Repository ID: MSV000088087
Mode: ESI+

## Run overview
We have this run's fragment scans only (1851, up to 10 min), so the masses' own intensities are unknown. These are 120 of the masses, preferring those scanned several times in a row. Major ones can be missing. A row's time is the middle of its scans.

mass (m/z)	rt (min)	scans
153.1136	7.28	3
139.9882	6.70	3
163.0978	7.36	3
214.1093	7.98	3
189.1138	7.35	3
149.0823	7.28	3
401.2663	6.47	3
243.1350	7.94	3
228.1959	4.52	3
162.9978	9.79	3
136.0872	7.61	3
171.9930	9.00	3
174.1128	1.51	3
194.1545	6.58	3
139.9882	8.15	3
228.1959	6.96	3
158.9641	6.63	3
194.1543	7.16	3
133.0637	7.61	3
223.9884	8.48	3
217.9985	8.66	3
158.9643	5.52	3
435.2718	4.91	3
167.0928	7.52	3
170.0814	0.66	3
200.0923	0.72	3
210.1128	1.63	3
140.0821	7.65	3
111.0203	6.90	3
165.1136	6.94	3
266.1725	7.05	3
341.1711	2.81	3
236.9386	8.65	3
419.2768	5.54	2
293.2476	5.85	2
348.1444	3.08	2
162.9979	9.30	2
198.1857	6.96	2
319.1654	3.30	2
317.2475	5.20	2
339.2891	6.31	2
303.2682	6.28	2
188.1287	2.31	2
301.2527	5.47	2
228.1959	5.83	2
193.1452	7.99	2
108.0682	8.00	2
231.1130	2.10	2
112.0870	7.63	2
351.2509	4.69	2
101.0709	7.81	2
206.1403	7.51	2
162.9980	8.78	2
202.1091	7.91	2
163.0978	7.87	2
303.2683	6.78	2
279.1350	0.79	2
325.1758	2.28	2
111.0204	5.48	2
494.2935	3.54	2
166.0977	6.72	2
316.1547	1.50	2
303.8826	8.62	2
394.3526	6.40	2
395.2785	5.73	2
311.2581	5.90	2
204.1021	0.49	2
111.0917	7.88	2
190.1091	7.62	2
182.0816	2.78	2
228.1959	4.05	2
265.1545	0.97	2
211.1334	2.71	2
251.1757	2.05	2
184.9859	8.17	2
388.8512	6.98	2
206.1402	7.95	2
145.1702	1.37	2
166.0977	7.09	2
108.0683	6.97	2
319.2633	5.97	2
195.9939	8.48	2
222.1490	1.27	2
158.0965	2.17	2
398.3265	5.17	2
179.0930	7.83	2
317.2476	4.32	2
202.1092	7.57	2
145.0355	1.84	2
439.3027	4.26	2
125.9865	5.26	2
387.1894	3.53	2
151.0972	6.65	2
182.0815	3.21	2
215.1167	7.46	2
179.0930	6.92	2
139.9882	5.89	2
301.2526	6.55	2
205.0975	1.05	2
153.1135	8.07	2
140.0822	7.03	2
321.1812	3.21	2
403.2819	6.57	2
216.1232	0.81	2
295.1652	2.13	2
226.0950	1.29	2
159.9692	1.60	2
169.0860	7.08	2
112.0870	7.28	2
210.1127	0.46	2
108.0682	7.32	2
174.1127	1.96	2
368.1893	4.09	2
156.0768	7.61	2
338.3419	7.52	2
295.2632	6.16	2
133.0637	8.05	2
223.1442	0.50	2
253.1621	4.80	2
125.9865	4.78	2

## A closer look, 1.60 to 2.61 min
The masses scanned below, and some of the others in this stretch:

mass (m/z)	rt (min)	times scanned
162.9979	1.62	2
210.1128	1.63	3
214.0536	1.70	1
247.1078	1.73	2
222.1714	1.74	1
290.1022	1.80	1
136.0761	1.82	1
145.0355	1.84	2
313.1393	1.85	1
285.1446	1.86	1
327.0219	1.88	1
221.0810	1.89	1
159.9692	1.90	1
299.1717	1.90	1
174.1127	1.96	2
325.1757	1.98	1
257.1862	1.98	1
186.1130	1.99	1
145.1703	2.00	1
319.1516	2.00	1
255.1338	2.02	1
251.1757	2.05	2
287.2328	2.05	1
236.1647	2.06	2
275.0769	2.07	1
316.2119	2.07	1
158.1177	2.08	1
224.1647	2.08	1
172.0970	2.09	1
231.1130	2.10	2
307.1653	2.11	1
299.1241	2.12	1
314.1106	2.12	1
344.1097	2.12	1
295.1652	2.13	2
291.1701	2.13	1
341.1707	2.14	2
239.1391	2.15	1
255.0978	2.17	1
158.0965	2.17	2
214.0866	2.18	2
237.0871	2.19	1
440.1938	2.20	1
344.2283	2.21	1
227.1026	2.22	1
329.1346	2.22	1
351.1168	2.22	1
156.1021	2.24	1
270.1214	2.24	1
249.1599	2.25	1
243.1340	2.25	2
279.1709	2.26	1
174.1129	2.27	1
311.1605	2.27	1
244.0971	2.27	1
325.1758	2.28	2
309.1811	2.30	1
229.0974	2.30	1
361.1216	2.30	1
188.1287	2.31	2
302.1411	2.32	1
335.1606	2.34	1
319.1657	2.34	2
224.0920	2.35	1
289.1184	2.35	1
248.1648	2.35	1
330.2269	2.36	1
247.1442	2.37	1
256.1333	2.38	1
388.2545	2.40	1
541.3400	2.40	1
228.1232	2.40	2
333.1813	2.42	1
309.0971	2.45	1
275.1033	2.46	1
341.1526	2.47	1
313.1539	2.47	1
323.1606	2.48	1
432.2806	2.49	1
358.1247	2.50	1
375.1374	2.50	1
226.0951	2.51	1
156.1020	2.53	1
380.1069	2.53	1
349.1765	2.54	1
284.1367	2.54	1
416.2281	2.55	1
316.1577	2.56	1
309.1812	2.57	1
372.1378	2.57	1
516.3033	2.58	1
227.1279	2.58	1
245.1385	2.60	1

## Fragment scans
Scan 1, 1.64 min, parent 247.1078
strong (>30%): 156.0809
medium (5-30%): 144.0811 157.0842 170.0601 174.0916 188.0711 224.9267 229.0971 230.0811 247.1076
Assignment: Ion C13H15N2O3+, likely [M+H]+ of C13H14N2O3; structure open. Estimated probability 0.93.
Candidates for C13H14N2O3 [M+H]+, with the chance of each: O=C(O)C1Cc2c([nH]c3ccccc23)C(CO)N1: 43%; 2-amino-5-(1H-indol-3-yl)-4-oxopentanoic acid, NC(CC(=O)Cc1c[nH]c2ccccc12)C(=O)O: 4%; something else: 53%
Peak assignments: m/z 247.1076 C13H15N2O3+ precursor; m/z 230.0811 C13H12NO3+ (loss of NH3); m/z 229.0971 C13H13N2O2+ (loss of H2O); m/z 188.0711 C11H10NO2+ (loss of C2H5NO); m/z 174.0916 C11H12NO+ (loss of C2H3NO2); m/z 170.0601 C11H8NO+ (loss of C2H7NO2); m/z 156.0809 C11H10N+ (loss of C2H5NO3); m/z 144.0811 C10H10N+ (loss of C3H5NO3)

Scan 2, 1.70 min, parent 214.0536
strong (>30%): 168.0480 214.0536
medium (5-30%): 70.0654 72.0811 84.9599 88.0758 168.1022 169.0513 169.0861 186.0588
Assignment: Candidate ion formulas, none certain: C9H12NO3S+, score 0.89. Top candidate: [M+H]+ of C9H11NO3S. Under C9H12NO3S+: peaks explained: 186.0588 C8H12NO2S+, 168.0480 C8H10NOS+, 70.0654 C4H8N+. Mass differences fit CO to 186.0588, CH2O2 to 168.0480.

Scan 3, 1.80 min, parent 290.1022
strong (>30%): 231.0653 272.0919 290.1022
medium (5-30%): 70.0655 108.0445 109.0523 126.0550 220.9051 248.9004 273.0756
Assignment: The ion is C15H16NO5+. Estimated probability 1.00.
Peak assignments: m/z 290.1022 C15H16NO5+ precursor; m/z 273.0756 C15H13O5+ (loss of NH3); m/z 272.0919 C15H14NO4+ (loss of H2O); m/z 231.0653 C13H11O4+ (loss of C2H5NO); m/z 126.0550 C6H8NO2+ (loss of C9H8O3); m/z 109.0523 C6H7NO+•; m/z 108.0445 C6H6NO+ (loss of C9H10O4); m/z 70.0655 C4H8N+

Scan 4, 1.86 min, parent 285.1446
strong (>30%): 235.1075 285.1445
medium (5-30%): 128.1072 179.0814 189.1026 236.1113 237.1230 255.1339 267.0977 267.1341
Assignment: Ion C13H21N2O5+, likely [M+H]+ of C13H20N2O5; structure open. Estimated probability 0.82.
Peak assignments: m/z 285.1445 C13H21N2O5+ precursor; m/z 267.1341 C13H19N2O4+ (loss of H2O); m/z 255.1339 C12H19N2O4+ (loss of CH2O); m/z 237.1230 C12H17N2O3+ (loss of CH4O2); m/z 235.1075 C12H15N2O3+; m/z 189.1026 C11H13N2O+; m/z 179.0814 C9H11N2O2+ (loss of C4H10O3); m/z 128.1072 C7H14NO+ (loss of C6H7NO4)

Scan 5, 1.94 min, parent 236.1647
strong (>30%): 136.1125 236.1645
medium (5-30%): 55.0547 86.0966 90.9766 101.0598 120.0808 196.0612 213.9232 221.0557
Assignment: The ion is C14H22NO2+. Estimated probability 0.98.
Peak assignments: m/z 236.1645 C14H22NO2+ precursor; m/z 136.1125 C9H14N+ (loss of C5H8O2); m/z 120.0808 C8H10N+ (loss of C6H12O2); m/z 101.0598 C5H9O2+ (loss of C9H13N); m/z 86.0966 C5H12N+ (loss of C9H10O2); m/z 55.0547 C4H7+ (loss of C10H15NO2)

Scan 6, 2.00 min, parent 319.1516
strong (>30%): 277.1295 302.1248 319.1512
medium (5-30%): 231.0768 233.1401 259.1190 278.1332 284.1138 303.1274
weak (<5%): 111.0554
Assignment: Ion formula probably C14H19N6O3+. Estimated probability 0.77.
Peak assignments: m/z 319.1512 C14H19N6O3+ precursor; m/z 302.1248 C14H16N5O3+ (loss of NH3); m/z 284.1138 C14H14N5O2+ (loss of H2O + NH3); m/z 277.1295 C13H17N4O3+ (loss of CH2N2); m/z 259.1190 C13H15N4O2+ (loss of CH4N2O); m/z 233.1401 C12H17N4O+ (loss of C2H2N2O2); m/z 231.0768 C12H11N2O3+ (loss of C2H8N4)

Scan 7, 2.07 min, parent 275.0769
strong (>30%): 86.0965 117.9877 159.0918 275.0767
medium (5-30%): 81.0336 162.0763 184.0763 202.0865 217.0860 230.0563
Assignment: Mass differences fit CH3NO to 230.0563. Low-mass fragments fit 81.0336 C5H5O+.

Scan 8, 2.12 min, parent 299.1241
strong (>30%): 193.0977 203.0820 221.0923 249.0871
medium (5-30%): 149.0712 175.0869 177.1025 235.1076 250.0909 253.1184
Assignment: Ion C13H19N2O6+, likely [M+H]+ of C13H18N2O6; structure open. Estimated probability 0.96.
Peak assignments: m/z 253.1184 C12H17N2O4+ (loss of CH2O2); m/z 249.0871 C12H13N2O4+; m/z 235.1076 C12H15N2O3+ (loss of CH2O2 + H2O); m/z 221.0923 C11H13N2O3+ (loss of C2H6O3); m/z 203.0820 C11H11N2O2+; m/z 193.0977 C10H13N2O2+ (loss of C3H6O4); m/z 177.1025 C10H13N2O+ (loss of C3H6O5); m/z 175.0869 C10H11N2O+ (loss of C3H8O5); m/z 149.0712 C8H9N2O+ (loss of C5H10O5)

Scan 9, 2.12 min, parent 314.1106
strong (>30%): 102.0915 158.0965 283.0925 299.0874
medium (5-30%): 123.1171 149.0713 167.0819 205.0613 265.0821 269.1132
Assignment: Low-mass fragments fit 167.0819 C8H11N2O2+, 158.0965 C11H12N+, 123.1171 C9H15+, 102.0915 C5H12NO+.

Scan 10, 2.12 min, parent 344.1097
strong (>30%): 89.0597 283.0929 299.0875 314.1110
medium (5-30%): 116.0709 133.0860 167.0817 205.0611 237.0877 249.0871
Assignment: Ion formula probably C14H22N3O3S2+. Estimated probability 0.58.
Candidates for C14H21N3O3S2 [M+H]+, with the chance of each: CC(Sc1ccc(S(=O)(=O)N2CCCCCC2)cn1)C(N)=O: 21%; something else: 79%
Peak assignments: m/z 283.0929 C13H19N2OS2+ (loss of CH3NO2); m/z 205.0611 C10H9N2O3+; m/z 167.0817 C8H11N2O2+ (loss of C6H11NOS2); m/z 116.0709 C5H10NO2+

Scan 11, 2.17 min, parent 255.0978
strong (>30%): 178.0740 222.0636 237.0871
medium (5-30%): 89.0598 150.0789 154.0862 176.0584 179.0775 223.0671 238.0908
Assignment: Ion formula probably C11H15N2O5+. Estimated probability 0.89.
Peak assignments: m/z 237.0871 C11H13N2O4+ (loss of H2O); m/z 222.0636 C10H10N2O4+•; m/z 178.0740 C9H10N2O2+•; m/z 154.0862 C8H12NO2+ (loss of C3H3NO3); m/z 150.0789 C8H10N2O+•; m/z 89.0598 C4H9O2+ (loss of C7H6N2O3)

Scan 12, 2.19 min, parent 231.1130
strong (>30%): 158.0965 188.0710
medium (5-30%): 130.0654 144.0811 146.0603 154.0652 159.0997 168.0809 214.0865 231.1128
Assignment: [M+H]+, C13H14N2O2, CC1NC(C(=O)O)Cc2c1[nH]c1ccccc21, Tetrahydroharman-3-carboxylic acid [level 2].
Peak assignments: m/z 231.1128 C13H15N2O2+ precursor; m/z 214.0865 C13H12NO2+ (loss of NH3); m/z 188.0710 C11H10NO2+ (loss of C2H5N); m/z 168.0809 C12H10N+ (loss of CH5NO2); m/z 158.0965 C11H12N+ (loss of C2H3NO2); m/z 154.0652 C11H8N+ (loss of C2H7NO2); m/z 146.0603 C9H8NO+ (loss of C4H7NO); m/z 144.0811 C10H10N+ (loss of C3H5NO2); m/z 130.0654 C9H8N+ indolylmethyl (quinolinium)

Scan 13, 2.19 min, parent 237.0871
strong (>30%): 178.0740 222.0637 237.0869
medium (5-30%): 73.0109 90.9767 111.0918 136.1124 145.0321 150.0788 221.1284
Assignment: Ion formula probably C11H13N2O4+. Estimated probability 0.86.
Peak assignments: m/z 237.0869 C11H13N2O4+ precursor; m/z 222.0637 C10H10N2O4+•; m/z 178.0740 C9H10N2O2+•; m/z 150.0788 C8H10N2O+•

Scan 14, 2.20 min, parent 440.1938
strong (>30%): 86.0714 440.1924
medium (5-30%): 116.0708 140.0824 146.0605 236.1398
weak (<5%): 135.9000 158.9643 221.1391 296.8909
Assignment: Candidate ion formulas, none certain: C22H26N5O5+, score 0.08. Low-mass fragments fit 140.0824 C6H10N3O+, 116.0708 C5H10NO2+, 86.0714 C3H8N3+.

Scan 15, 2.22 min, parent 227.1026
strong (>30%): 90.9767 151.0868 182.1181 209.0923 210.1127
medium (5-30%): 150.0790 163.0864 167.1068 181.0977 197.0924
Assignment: Ion C10H15N2O4+, likely [M+H]+ of C10H14N2O4; structure open. Estimated probability 0.96.
Peak assignments: m/z 209.0923 C10H13N2O3+ (loss of H2O); m/z 197.0924 C9H13N2O3+ (loss of CH2O); m/z 181.0977 C9H13N2O2+ (loss of CH2O2); m/z 163.0864 C9H11N2O+ (loss of CH2O2 + H2O); m/z 151.0868 C8H11N2O+ (loss of C2H4O3); m/z 150.0790 C8H10N2O+•

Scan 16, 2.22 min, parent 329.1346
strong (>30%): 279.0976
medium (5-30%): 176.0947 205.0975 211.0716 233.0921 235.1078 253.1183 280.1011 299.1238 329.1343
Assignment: Ion C14H21N2O7+, likely [M+H]+ of C14H20N2O7; structure open. Estimated probability 0.96.
Candidates for C14H20N2O7 [M+H]+, with the chance of each: CC=C(NC1=C(OC)C(=NCC(=O)O)CC(O)(CO)C1)C(=O)O: 21%; COC1=C(NC(C(=O)O)C(C)O)C=C(CO)CC1=NCC(=O)O (in silico): 7%; something else: 72%
Peak assignments: m/z 329.1343 C14H21N2O7+ precursor; m/z 299.1238 C13H19N2O6+ (loss of CH2O); m/z 279.0976 C13H15N2O5+; m/z 253.1183 C12H17N2O4+ (loss of C2H4O3); m/z 235.1078 C12H15N2O3+ (loss of C2H6O4); m/z 233.0921 C12H13N2O3+; m/z 211.0716 C9H11N2O4+ (loss of C5H10O3); m/z 205.0975 C11H13N2O2+ (loss of C3H8O5)

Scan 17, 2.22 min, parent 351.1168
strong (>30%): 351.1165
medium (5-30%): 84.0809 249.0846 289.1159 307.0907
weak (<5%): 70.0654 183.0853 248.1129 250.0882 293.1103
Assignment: Comes out with scan 16, and together they fit one molecule, C14H20N2O7, as [M+H]+ there and [M+Na]+ here. So this ion is probably C14H20N2NaO7+.
Peak assignments: m/z 351.1165 C14H20N2NaO7+ precursor; m/z 307.0907 C12H16N2NaO6+ (loss of C2H4O); m/z 293.1103 C12H18N2NaO5+ (loss of C2H2O2); m/z 289.1159 C13H18N2NaO4+ (loss of CH2O3); m/z 249.0846 C10H14N2NaO4+ (loss of C4H6O3); m/z 248.1129 C10H18NO6+ (loss of C4H2NNaO); m/z 84.0809 C5H10N+; m/z 70.0654 C4H8N+

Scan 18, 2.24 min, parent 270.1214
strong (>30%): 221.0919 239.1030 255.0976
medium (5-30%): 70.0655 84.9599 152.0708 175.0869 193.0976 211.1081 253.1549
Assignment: Ion formula probably C13H17N3NaO2+. Another ion of the same compound would help confirm this. Estimated probability 0.67.
Peak assignments: m/z 255.0976 C12H14N3NaO2+•; m/z 239.1030 C12H14N3NaO+•; m/z 211.1081 C11H14N3Na+•; m/z 193.0976 C10H13N2O2+ (loss of C3H4NNa); m/z 175.0869 C10H11N2O+ (loss of C3H6NNaO); m/z 152.0708 C8H10NO2+ (loss of C5H7N2Na); m/z 70.0655 C4H8N+

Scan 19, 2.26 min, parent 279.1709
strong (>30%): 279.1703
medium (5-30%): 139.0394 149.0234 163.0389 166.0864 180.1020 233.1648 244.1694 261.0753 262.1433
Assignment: Ion formula probably C15H23N2O3+. Estimated probability 0.83.
Peak assignments: m/z 279.1703 C15H23N2O3+ precursor; m/z 262.1433 C15H20NO3+ (loss of NH3); m/z 233.1648 C14H21N2O+ (loss of CH2O2); m/z 180.1020 C10H14NO2+ (loss of C5H9NO); m/z 166.0864 C9H12NO2+ (loss of C6H11NO); m/z 163.0389 C9H7O3+ (loss of C6H16N2); m/z 149.0234 C8H5O3+ (loss of C7H18N2); m/z 139.0394 C7H7O3+ (loss of C8H16N2)

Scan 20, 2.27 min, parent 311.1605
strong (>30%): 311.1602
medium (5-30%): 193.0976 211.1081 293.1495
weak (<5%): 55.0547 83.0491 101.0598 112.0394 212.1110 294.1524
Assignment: Ion formula probably C15H23N2O5+. Estimated probability 0.68.
Candidates for C15H22N2O5 [M+H]+, with the chance of each: 5-[[3-(4-carboxybutoxy)-2-pyridinyl]amino]pentanoic acid, O=C(O)CCCCNc1ncccc1OCCCCC(=O)O: 31%; O=C(O)CCCCN(CCCCC(=O)O)c1ncccc1O (in silico): 3%; something else: 66%
Peak assignments: m/z 311.1602 C15H23N2O5+ precursor; m/z 293.1495 C15H21N2O4+ (loss of H2O); m/z 211.1081 C10H15N2O3+ (loss of C5H8O2); m/z 193.0976 C10H13N2O2+ (loss of C5H10O3); m/z 112.0394 C5H6NO2+ (loss of C10H17NO3); m/z 101.0598 C5H9O2+; m/z 83.0491 C5H7O+; m/z 55.0547 C4H7+

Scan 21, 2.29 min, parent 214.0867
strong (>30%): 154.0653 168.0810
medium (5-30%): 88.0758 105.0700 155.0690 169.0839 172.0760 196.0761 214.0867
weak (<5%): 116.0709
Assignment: Appears at about the same time as scan 12, and the two masses fit one molecule, C13H14N2O2, as [M+H]+ there and [M+H-NH3]+ here. The ion is then C13H12NO2+.
Peak assignments: m/z 214.0867 C13H12NO2+ precursor; m/z 196.0761 C13H10NO+ (loss of H2O); m/z 172.0760 C11H10NO+ (loss of C2H2O); m/z 168.0810 C12H10N+ (loss of CH2O2); m/z 154.0653 C11H8N+ (loss of C2H4O2); m/z 105.0700 C8H9+ (loss of C5H3NO2)

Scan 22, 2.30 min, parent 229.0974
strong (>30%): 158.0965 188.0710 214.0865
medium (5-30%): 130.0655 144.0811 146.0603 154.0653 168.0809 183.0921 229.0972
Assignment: The ion is C13H13N2O2+. Estimated probability 1.00.
Peak assignments: m/z 229.0972 C13H13N2O2+ precursor; m/z 188.0710 C11H10NO2+ (loss of C2H3N); m/z 183.0921 C12H11N2+ (loss of CH2O2); m/z 168.0809 C12H10N+ (loss of CH3NO2); m/z 158.0965 C11H12N+ (loss of C2HNO2); m/z 154.0653 C11H8N+ (loss of C2H5NO2); m/z 146.0603 C9H8NO+ (loss of C4H5NO); m/z 144.0811 C10H10N+ (loss of C3H3NO2); m/z 130.0655 C9H8N+ (loss of C4H5NO2)

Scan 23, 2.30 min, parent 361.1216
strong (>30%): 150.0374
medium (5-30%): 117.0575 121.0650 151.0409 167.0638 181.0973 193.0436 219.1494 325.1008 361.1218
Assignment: Ion C18H21N2O4S+, likely [M+H]+ of C18H20N2O4S; structure open. Estimated probability 0.94. Likely class: Benzothiazepines.
Peak assignments: m/z 361.1218 C18H21N2O4S+ precursor; m/z 325.1008 C18H17N2O2S+ (loss of 2 H2O); m/z 193.0436 C9H9N2OS+ (loss of C9H12O3); m/z 181.0973 C9H13N2O2+ (loss of C9H8O2S); m/z 167.0638 C8H11N2S+ (loss of C10H10O4); m/z 150.0374 C8H8NS+; m/z 121.0650 C8H9O+; m/z 117.0575 C8H7N+•

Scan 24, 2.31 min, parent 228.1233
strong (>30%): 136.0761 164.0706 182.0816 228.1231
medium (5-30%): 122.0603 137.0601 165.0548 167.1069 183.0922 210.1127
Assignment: The ion is C11H18NO4+. Estimated probability 1.00.
Peak assignments: m/z 228.1231 C11H18NO4+ precursor; m/z 210.1127 C11H16NO3+ (loss of H2O); m/z 182.0816 C9H12NO3+ (loss of C2H6O); m/z 167.1069 C10H15O2+ (loss of CH3NO2); m/z 165.0548 C9H9O3+; m/z 164.0706 C9H10NO2+; m/z 137.0601 C8H9O2+ (loss of C3H9NO2); m/z 136.0761 C8H10NO+ (loss of C3H8O3); m/z 122.0603 C7H8NO+ (loss of C4H10O3)

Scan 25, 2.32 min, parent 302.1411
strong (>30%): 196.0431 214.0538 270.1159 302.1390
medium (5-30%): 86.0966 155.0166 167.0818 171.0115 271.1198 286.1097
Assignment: Candidate ion formulas, none certain: C14H24NO4S+, score 0.08. Mass differences fit CH4O to 270.1159. Low-mass fragments fit 86.0966 C5H12N+. Often a marker: 86.0966 (leucine or isoleucine immonium); isomers are possible.

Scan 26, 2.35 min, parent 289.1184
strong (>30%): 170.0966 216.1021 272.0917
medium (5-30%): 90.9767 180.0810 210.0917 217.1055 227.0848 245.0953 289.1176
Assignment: The ion is C15H17N2O4+. Estimated probability 0.98. Likely class: Harmala alkaloids.
Peak assignments: m/z 289.1176 C15H17N2O4+ precursor; m/z 272.0917 C15H14NO4+ (loss of NH3); m/z 216.1021 C13H14NO2+ (loss of C2H3NO2); m/z 210.0917 C14H12NO+ (loss of CH5NO3); m/z 180.0810 C13H10N+ (loss of C2H7NO4); m/z 170.0966 C12H12N+ (loss of C3H5NO4)

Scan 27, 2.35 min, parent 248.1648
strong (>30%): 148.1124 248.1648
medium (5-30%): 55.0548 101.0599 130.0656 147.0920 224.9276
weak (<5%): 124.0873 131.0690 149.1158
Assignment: The ion is C15H22NO2+. Estimated probability 0.99.
Peak assignments: m/z 248.1648 C15H22NO2+ precursor; m/z 148.1124 C10H14N+ (loss of C5H8O2); m/z 130.0656 C9H8N+ (loss of C6H14O2); m/z 101.0599 C5H9O2+ (loss of C10H13N); m/z 55.0548 C4H7+ (loss of C11H15NO2)

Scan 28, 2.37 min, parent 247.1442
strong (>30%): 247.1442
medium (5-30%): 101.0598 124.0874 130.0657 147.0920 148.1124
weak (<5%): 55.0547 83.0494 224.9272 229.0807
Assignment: The ion is C14H19N2O2+. Estimated probability 0.97.
Peak assignments: m/z 247.1442 C14H19N2O2+ precursor; m/z 148.1124 C10H14N+ (loss of C4H5NO2); m/z 147.0920 C9H11N2+ (loss of C5H8O2); m/z 130.0657 C9H8N+ (loss of C5H11NO2); m/z 101.0598 C5H9O2+ (loss of C9H10N2); m/z 83.0494 C5H7O+ (loss of C9H12N2O); m/z 55.0547 C4H7+ (loss of C10H12N2O2)

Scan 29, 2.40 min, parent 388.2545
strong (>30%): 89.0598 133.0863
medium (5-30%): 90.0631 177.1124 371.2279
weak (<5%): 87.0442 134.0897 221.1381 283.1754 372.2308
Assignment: C16H34O9, seen as [M+NH4]+; assigned to Octaethylene glycol, OCCOCCOCCOCCOCCOCCOCCOCCO. Estimated probability 0.90.
Candidates for C16H34O9 [M+NH4]+, with the chance of each: Octaethylene glycol, OCCOCCOCCOCCOCCOCCOCCOCCO: 90%; something else: 10%
Peak assignments: m/z 371.2279 C16H35O9+ (loss of NH3); m/z 177.1124 C8H17O4+; m/z 133.0863 C6H13O3+; m/z 89.0598 C4H9O2+

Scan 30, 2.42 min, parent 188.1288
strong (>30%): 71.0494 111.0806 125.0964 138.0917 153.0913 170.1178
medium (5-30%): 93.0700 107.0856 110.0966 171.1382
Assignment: The ion is C9H18NO3+. Estimated probability 0.96.
Peak assignments: m/z 170.1178 C9H16NO2+ (loss of H2O); m/z 153.0913 C9H13O2+ (loss of H2O + NH3); m/z 138.0917 C8H12NO+; m/z 125.0964 C8H13O+ (loss of CH5NO2); m/z 111.0806 C7H11O+ (loss of C2H7NO2); m/z 110.0966 C7H12N+ (loss of C2H6O3); m/z 107.0856 C8H11+; m/z 93.0700 C7H9+; m/z 71.0494 C4H7O+ (loss of C5H11NO2)

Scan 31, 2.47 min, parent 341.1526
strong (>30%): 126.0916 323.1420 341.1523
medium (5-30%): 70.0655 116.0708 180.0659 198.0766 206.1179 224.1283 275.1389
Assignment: Candidate ion formulas, none certain: C16H25N2O4S+, score 0.80. Top candidate: [M+H]+ of C16H24N2O4S. Under C16H25N2O4S+: peaks explained: 323.1420 C16H23N2O3S+, 275.1389 C15H19N2O3+, 224.1283 C12H18NO3+, 206.1179 C12H16NO2+, 198.0766 C9H12NO4+, 180.0659 C9H10NO3+, 126.0916 C7H12NO+, 116.0708 C5H10NO2+, 70.0655 C4H8N+. Mass differences fit H2O to 323.1420.

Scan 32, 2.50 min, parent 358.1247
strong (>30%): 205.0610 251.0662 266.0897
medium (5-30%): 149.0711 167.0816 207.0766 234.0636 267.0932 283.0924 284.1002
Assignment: Candidate ion formulas, none certain: C14H20N3O8+, score 0.82. Top candidate: [M+H]+ of C14H19N3O8. Under C14H20N3O8+: assigned ions: 283.0924 C12H15N2O6+, 251.0662 C11H11N2O5+, 207.0766 C10H11N2O3+, 205.0610 C10H9N2O3+, 167.0816 C8H11N2O2+, 149.0711 C8H9N2O+. Mass differences fit C2H5NO2 to 283.0924.

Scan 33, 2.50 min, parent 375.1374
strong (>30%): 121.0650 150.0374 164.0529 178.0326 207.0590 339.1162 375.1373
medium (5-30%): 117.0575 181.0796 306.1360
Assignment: Ion C19H23N2O4S+, likely [M+H]+ of C19H22N2O4S; structure open. Estimated probability 0.97.
Candidates for C19H22N2O4S [M+H]+, with the chance of each: CNCCN1C(=O)C(O)C(c2ccc(OC)cc2)S(=O)c2ccccc21 (in silico): 7%; CNCCN1C(=O)C(O)C(O)(c2ccc(OC)cc2)Sc2ccccc21 (in silico): 3%; something else: 90%
Peak assignments: m/z 375.1373 C19H23N2O4S+ precursor; m/z 339.1162 C19H19N2O2S+ (loss of 2 H2O); m/z 306.1360 C19H18N2O2+•; m/z 207.0590 C10H11N2OS+ (loss of C9H12O3); m/z 181.0796 C9H13N2S+ (loss of C10H10O4); m/z 178.0326 C9H8NOS+ (loss of C10H15NO3); m/z 164.0529 C9H10NS+; m/z 150.0374 C8H8NS+; m/z 121.0650 C8H9O+; m/z 117.0575 C8H7N+•

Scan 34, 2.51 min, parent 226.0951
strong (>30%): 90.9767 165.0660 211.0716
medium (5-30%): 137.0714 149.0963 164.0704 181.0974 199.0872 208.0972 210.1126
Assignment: Low-mass fragments fit 149.0963 C10H13O+, 137.0714 C7H9N2O+.

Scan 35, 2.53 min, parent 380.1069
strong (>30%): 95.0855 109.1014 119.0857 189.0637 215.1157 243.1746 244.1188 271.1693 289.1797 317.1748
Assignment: Low-mass fragments fit 119.0857 C9H11+, 109.1014 C8H13+, 95.0855 C7H11+.

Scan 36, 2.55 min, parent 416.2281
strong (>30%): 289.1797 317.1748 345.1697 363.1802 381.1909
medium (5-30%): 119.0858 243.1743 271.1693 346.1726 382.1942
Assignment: Ion C20H34NO8+, likely [M+NH4]+ of C20H30O8; structure open. Estimated probability 0.95.
Peak assignments: m/z 381.1909 C20H29O7+ (loss of H2O + NH3); m/z 363.1802 C20H27O6+ (loss of 2 H2O + NH3); m/z 345.1697 C20H25O5+; m/z 317.1748 C19H25O4+; m/z 289.1797 C18H25O3+; m/z 271.1693 C18H23O2+; m/z 243.1743 C17H23O+; m/z 119.0858 C9H11+

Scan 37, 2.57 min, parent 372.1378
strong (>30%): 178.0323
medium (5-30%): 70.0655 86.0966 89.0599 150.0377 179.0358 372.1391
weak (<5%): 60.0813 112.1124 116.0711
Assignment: Ion formula probably C19H22N3O3S+. Estimated probability 0.57.
Peak assignments: m/z 372.1391 C19H22N3O3S+ precursor; m/z 178.0323 C9H8NOS+ (loss of C10H14N2O2); m/z 150.0377 C8H8NS+; m/z 116.0711 C5H10NO2+; m/z 112.1124 C7H14N+; m/z 86.0966 C5H12N+; m/z 70.0655 C4H8N+; m/z 60.0813 C3H10N+

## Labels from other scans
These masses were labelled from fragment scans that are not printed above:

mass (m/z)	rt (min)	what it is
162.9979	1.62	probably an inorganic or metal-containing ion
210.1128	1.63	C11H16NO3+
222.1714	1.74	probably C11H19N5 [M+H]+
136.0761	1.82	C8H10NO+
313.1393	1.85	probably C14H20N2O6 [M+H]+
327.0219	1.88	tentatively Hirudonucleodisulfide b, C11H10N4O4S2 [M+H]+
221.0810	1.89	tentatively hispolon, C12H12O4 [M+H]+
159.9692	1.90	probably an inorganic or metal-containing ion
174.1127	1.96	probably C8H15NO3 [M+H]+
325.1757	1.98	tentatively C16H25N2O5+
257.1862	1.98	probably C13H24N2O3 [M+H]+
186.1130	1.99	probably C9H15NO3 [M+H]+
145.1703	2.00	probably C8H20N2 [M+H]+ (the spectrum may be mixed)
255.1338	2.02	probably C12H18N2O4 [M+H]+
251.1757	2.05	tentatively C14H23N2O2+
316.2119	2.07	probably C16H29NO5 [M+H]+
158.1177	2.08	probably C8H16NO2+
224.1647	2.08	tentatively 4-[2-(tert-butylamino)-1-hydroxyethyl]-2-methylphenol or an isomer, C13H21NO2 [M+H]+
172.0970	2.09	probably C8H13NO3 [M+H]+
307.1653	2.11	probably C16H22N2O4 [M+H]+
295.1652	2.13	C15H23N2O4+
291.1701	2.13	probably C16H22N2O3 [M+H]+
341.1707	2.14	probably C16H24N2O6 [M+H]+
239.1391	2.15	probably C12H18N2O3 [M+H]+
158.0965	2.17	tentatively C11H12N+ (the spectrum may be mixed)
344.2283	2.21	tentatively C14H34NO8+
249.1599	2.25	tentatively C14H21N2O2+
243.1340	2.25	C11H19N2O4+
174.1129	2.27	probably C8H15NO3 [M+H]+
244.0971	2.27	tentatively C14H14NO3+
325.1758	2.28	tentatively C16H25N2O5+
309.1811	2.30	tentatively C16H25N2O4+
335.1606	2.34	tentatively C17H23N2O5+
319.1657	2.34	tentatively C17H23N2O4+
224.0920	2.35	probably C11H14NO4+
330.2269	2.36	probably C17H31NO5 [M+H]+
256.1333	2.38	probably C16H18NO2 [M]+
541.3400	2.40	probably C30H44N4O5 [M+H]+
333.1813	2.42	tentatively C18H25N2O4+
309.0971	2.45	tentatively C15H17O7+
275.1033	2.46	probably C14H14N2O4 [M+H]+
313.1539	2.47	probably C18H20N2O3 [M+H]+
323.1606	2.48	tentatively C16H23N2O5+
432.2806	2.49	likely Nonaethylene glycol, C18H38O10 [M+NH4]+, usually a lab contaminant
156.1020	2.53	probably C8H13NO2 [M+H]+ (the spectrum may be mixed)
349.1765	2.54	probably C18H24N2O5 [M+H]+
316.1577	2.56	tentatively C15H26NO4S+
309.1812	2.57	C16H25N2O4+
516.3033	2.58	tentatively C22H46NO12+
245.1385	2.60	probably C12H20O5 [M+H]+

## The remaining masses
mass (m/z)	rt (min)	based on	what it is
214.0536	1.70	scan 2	no label
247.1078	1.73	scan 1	probably C13H14N2O3 [M+H]+
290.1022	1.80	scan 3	C15H16NO5+
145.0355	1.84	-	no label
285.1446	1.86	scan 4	probably C13H20N2O5 [M+H]+
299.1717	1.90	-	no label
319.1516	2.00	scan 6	tentatively C14H19N6O3+
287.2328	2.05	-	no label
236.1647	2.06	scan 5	C14H22NO2+
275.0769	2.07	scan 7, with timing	probably [M+2Na-H]+ of the molecule that gives 231.1130 (putatively Tetrahydroharman-3-carboxylic acid)
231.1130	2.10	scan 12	putatively Tetrahydroharman-3-carboxylic acid, C13H14N2O2 [M+H]+
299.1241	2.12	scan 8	probably C13H18N2O6 [M+H]+
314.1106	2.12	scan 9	no label
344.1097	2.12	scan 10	tentatively C14H22N3O3S2+
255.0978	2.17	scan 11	tentatively C11H15N2O5+
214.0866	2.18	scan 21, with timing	probably [M+H-NH3]+ of the molecule that gives 231.1130 (putatively Tetrahydroharman-3-carboxylic acid)
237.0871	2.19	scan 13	tentatively C11H13N2O4+
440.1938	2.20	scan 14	no label
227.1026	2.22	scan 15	probably C10H14N2O4 [M+H]+
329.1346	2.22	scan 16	probably C14H20N2O7 [M+H]+
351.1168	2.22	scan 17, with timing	probably [M+Na]+ of the molecule that gives 329.1346 (C14H20N2O7)
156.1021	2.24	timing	probably [M+H-H2O]+ of the molecule that gives 174.1129 (C8H15NO3)
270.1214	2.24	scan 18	tentatively C13H17N3NaO2+
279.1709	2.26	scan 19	tentatively C15H23N2O3+
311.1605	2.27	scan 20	tentatively C15H23N2O5+
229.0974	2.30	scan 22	C13H13N2O2+
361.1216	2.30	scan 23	probably C18H20N2O4S [M+H]+
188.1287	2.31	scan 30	C9H18NO3+
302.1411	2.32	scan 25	no label
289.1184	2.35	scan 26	C15H17N2O4+
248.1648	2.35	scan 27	C15H22NO2+
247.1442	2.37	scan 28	C14H19N2O2+
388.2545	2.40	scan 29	Octaethylene glycol, C16H34O9 [M+NH4]+, usually a lab contaminant
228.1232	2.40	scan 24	C11H18NO4+
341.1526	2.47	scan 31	no label
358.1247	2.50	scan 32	no label
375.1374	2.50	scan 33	probably C19H22N2O4S [M+H]+
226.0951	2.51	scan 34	no label
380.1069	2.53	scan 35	no label
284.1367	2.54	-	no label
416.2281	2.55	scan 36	probably C20H30O8 [M+NH4]+
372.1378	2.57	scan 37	tentatively C19H22N3O3S+
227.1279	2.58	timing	probably [M+H-H2O]+ of the molecule that gives 245.1385 (C12H20O5)

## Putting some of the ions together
- At 2.10 min, 3 masses probably come from one molecule, putatively Tetrahydroharman-3-carboxylic acid (C13H14N2O2): 231.1130 [M+H]+, 275.0769 [M+2Na-H]+ and 214.0866 [M+H-NH3]+.
- At 2.22 min, 2 masses probably come from one molecule, C14H20N2O7: 329.1346 [M+H]+ and 351.1168 [M+Na]+.
- At 2.27 min, 2 masses probably come from one molecule, C8H15NO3: 174.1129 [M+H]+ and 156.1021 [M+H-H2O]+.
- At 2.60 min, 2 masses probably come from one molecule, C12H20O5: 245.1385 [M+H]+ and 227.1279 [M+H-H2O]+.